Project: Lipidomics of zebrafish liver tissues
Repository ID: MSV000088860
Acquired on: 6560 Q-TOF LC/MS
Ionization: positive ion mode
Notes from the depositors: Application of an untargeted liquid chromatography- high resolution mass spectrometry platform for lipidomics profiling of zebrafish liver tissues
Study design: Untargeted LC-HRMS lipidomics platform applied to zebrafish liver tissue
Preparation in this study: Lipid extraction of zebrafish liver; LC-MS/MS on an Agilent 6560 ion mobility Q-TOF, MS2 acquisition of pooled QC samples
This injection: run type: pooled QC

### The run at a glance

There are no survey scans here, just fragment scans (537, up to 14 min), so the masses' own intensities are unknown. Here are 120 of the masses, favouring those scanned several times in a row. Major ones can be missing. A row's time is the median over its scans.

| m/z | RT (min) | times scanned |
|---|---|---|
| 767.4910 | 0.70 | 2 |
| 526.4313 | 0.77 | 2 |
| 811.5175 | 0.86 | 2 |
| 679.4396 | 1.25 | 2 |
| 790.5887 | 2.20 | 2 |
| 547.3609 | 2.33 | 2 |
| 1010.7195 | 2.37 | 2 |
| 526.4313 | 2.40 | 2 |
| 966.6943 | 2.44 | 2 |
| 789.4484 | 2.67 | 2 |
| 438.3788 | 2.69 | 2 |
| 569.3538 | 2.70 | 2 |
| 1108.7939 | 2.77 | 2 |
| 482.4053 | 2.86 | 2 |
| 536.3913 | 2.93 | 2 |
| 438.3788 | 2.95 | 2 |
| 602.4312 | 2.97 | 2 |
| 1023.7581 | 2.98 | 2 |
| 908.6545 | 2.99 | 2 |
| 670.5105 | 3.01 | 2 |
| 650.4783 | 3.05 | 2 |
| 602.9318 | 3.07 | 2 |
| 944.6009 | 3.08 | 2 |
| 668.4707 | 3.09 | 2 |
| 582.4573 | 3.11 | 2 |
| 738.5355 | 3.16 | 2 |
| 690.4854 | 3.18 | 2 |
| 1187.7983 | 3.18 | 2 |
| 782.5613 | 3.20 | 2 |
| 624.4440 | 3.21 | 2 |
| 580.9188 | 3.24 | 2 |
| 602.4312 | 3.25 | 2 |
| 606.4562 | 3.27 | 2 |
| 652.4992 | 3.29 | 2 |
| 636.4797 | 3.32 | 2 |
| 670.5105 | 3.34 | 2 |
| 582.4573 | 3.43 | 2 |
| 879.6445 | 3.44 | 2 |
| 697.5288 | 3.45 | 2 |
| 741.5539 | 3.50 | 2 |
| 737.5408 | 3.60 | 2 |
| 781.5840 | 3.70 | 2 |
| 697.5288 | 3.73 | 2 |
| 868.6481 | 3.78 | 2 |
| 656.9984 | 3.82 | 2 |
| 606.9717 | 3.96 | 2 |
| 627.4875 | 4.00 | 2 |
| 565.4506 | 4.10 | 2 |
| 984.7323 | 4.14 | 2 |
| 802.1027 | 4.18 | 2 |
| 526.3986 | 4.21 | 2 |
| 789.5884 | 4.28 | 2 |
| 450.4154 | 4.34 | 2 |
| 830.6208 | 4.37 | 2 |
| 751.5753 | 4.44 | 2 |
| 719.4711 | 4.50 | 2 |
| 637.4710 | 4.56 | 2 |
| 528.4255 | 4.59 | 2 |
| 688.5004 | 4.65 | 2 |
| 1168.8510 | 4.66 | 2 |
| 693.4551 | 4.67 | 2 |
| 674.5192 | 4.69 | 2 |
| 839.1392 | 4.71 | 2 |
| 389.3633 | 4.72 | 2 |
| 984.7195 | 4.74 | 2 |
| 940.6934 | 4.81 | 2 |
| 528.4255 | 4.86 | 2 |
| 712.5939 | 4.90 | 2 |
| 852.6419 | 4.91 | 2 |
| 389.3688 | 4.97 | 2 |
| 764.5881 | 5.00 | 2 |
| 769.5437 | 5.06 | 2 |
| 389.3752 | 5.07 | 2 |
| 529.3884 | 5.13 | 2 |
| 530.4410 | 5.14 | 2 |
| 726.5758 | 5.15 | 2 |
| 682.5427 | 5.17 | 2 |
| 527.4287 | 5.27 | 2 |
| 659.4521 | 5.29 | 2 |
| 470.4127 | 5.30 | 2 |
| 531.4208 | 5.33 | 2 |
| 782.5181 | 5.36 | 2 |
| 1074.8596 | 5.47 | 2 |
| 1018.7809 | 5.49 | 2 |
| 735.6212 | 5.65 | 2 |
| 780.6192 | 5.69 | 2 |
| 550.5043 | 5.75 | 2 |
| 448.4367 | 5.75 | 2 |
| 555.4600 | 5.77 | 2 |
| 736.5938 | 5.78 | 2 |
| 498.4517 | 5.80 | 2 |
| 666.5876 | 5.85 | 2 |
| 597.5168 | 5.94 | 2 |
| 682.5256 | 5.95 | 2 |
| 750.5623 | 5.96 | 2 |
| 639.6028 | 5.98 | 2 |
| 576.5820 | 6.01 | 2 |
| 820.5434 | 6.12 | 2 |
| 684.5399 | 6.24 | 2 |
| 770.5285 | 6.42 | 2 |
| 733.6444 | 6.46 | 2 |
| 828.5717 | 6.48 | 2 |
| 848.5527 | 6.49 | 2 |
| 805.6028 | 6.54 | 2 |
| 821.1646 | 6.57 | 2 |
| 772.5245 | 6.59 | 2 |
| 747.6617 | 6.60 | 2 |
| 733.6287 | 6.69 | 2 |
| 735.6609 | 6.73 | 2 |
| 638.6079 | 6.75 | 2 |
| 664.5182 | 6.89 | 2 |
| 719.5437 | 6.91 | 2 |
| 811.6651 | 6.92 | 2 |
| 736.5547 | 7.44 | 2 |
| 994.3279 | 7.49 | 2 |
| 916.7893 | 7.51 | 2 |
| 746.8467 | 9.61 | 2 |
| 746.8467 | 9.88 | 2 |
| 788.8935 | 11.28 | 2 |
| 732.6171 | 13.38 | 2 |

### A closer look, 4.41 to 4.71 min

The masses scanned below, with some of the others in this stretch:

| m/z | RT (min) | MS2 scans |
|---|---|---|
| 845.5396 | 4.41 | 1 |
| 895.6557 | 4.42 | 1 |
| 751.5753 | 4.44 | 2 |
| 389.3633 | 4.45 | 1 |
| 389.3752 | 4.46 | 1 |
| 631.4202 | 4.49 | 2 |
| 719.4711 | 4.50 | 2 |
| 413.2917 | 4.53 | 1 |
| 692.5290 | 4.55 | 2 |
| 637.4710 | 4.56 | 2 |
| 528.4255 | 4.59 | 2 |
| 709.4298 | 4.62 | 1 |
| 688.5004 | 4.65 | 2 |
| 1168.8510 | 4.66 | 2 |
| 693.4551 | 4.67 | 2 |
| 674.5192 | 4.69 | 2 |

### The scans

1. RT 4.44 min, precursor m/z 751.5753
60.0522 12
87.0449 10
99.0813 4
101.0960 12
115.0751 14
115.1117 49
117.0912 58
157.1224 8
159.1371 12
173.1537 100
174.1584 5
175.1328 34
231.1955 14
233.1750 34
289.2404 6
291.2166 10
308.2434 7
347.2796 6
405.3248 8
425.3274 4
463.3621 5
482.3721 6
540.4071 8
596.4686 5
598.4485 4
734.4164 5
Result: Low-mass fragments fit 157.1224 C9H17O2+, 117.0912 C6H13O2+, 87.0449 C4H7O2+.

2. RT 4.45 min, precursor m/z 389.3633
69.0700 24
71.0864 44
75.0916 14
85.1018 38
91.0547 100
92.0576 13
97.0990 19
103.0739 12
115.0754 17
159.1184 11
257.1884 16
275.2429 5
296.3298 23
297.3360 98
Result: Low-mass fragments fit 91.0547 C7H7+, 85.1018 C6H13+, 75.0916 C3H11N2+, 71.0864 C5H11+, 69.0700 C5H9+. Commonly read as 91.0547 (benzyl or tropylium), though other structures fit.

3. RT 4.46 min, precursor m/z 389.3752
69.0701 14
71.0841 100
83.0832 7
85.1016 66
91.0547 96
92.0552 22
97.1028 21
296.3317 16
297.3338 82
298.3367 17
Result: Low-mass fragments fit 91.0547 C7H7+, 85.1016 C6H13+, 69.0701 C5H9+. Commonly read as 91.0547 (benzyl or tropylium), though other structures fit.

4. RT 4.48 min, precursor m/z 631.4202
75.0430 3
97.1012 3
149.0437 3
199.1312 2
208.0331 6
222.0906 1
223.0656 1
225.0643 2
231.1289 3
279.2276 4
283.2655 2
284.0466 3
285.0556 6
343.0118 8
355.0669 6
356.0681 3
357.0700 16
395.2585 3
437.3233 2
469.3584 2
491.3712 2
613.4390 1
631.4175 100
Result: Low-mass fragments fit 97.1012 C7H13+, 75.0430 C3H7O2+.

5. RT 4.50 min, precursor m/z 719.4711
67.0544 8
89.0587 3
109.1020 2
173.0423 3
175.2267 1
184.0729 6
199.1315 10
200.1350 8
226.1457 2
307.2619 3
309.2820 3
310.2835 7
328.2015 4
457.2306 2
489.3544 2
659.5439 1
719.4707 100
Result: Low-mass fragments fit 109.1020 C8H13+, 89.0587 C4H9O2+, 67.0544 C5H7+. Commonly read as 89.0587 (polyethylene glycol unit), though other structures fit.

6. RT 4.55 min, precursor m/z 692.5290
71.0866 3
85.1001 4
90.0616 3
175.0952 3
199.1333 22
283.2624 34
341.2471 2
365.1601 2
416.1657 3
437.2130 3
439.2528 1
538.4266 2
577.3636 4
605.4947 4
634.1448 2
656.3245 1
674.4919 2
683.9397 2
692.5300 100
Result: Low-mass fragments fit 85.1001 C6H13+. Tentative formulas, best first: C44H70NO5+ 0.15.

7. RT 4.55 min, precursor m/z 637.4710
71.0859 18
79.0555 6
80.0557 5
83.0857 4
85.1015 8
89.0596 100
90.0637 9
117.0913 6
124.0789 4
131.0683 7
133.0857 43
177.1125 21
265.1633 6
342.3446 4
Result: Low-mass fragments fit 117.0913 C6H13O2+, 89.0596 C4H9O2+, 85.1015 C6H13+, 71.0859 C5H11+. Commonly read as 89.0596 (polyethylene glycol unit), though other structures fit.

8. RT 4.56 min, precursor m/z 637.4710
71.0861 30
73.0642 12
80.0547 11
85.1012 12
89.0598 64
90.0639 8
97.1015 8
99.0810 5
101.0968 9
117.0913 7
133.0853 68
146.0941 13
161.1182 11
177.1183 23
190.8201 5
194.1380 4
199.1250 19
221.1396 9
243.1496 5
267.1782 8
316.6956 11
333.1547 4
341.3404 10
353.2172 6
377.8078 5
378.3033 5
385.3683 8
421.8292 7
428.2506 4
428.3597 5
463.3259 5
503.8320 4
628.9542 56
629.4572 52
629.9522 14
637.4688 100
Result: Tentative composition C37H65O8+.
Peak assignments:
71.0861 C5H11+
73.0642 C4H9O+
85.1012 C6H13+
97.1015 C7H13+
99.0810 C6H11O+
101.0968 C6H13O+
117.0913 C6H13O2+
267.1782 C12H27O6+
333.1547 C15H25O8+
341.3404 C22H45O2+
353.2172 C16H33O8+
385.3683 C24H49O3+
463.3259 C24H47O8+
637.4688 precursor

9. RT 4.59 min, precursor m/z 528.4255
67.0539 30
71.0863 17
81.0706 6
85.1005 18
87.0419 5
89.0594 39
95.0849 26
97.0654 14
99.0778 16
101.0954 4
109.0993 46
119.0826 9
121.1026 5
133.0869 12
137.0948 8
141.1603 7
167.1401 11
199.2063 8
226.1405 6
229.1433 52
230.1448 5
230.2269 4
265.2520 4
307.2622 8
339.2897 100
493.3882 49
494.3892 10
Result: Low-mass fragments fit 97.0654 C6H9O+, 95.0849 C7H11+, 89.0594 C4H9O2+, 85.1005 C6H13+, 81.0706 C6H9+, 71.0863 C5H11+, 67.0539 C5H7+. Commonly read as 89.0594 (polyethylene glycol unit), though other structures fit.

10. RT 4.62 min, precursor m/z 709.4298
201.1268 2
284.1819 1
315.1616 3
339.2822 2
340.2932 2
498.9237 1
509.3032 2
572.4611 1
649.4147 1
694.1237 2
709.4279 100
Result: Tentative composition C37H66KO10+. Another ion of the same compound would help confirm this.

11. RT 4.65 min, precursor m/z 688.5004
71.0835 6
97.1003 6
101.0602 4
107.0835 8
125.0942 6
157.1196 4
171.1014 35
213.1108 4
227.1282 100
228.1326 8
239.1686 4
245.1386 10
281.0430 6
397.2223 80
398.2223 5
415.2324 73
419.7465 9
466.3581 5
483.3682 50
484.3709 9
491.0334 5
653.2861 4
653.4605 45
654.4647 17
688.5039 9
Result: Tentative composition C37H70NO10+.
Peak assignments:
97.1003 C7H13+
101.0602 C5H9O2+
171.1014 C9H15O3+
213.1108 C11H17O4+
227.1282 C12H19O4+
245.1386 C12H21O5+
415.2324 C21H35O8+
483.3682 C28H51O6+
653.4605 C37H65O9+ (loss of H2O + NH3)
688.5039 precursor

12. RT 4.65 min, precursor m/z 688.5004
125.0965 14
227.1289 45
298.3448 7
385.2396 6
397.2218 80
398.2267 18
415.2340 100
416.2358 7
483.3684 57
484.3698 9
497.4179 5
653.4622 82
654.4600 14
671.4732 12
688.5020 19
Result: Tentative composition C37H70NO10+.
Peak assignments:
125.0965 C8H13O+
227.1289 C12H19O4+
298.3448 C20H44N+
415.2340 C21H35O8+
483.3684 C28H51O6+
497.4179 C30H57O5+
653.4622 C37H65O9+ (loss of H2O + NH3)
654.4600 C36H64NO9+
671.4732 C37H67O10+ (loss of NH3)
688.5020 precursor

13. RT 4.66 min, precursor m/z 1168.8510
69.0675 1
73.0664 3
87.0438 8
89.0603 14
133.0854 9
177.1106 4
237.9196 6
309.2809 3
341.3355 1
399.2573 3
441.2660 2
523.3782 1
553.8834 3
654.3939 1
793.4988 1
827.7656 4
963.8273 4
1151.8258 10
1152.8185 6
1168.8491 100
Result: Low-mass fragments fit 89.0603 C4H9O2+, 87.0438 C4H7O2+. Commonly read as 89.0603 (polyethylene glycol unit), though other structures fit.

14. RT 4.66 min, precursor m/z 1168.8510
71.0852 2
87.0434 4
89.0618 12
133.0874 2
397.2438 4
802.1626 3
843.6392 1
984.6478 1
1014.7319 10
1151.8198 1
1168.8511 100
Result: Low-mass fragments fit 87.0434 C4H7O2+, 71.0852 C5H11+.

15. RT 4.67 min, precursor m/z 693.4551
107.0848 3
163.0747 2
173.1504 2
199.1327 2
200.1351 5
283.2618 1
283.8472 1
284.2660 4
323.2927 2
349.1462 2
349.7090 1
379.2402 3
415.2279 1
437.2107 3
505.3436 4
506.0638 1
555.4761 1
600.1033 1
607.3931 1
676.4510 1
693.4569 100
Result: Tentative composition C37H66NaO10+. Another ion of the same compound would help confirm this.

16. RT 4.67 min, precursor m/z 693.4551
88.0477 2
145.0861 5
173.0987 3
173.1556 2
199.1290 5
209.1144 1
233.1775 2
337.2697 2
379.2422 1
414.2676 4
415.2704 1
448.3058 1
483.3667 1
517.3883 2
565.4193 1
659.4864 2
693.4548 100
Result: Tentative composition C37H66NaO10+.
Peak assignments:
145.0861 C7H13O3+
199.1290 C9H20NaO3+
209.1144 C10H18NaO3+
337.2697 C19H38NaO3+
379.2422 C29H31+
693.4548 precursor

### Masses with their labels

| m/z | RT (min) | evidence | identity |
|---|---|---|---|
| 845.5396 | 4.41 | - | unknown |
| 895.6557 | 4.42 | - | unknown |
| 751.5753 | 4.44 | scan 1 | unknown |
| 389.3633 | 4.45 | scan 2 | unknown |
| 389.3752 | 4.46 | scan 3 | unknown |
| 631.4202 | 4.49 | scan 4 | unknown |
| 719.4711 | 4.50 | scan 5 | unknown |
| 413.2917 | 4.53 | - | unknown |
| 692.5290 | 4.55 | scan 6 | unknown |
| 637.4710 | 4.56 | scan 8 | tentatively C37H65O8+ |
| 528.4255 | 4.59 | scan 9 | unknown |
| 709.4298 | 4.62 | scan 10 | tentatively C37H66KO10+ |
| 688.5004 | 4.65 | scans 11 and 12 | tentatively C37H70NO10+ |
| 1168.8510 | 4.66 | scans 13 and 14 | unknown |
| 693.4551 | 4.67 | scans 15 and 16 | tentatively C37H66NaO10+ |
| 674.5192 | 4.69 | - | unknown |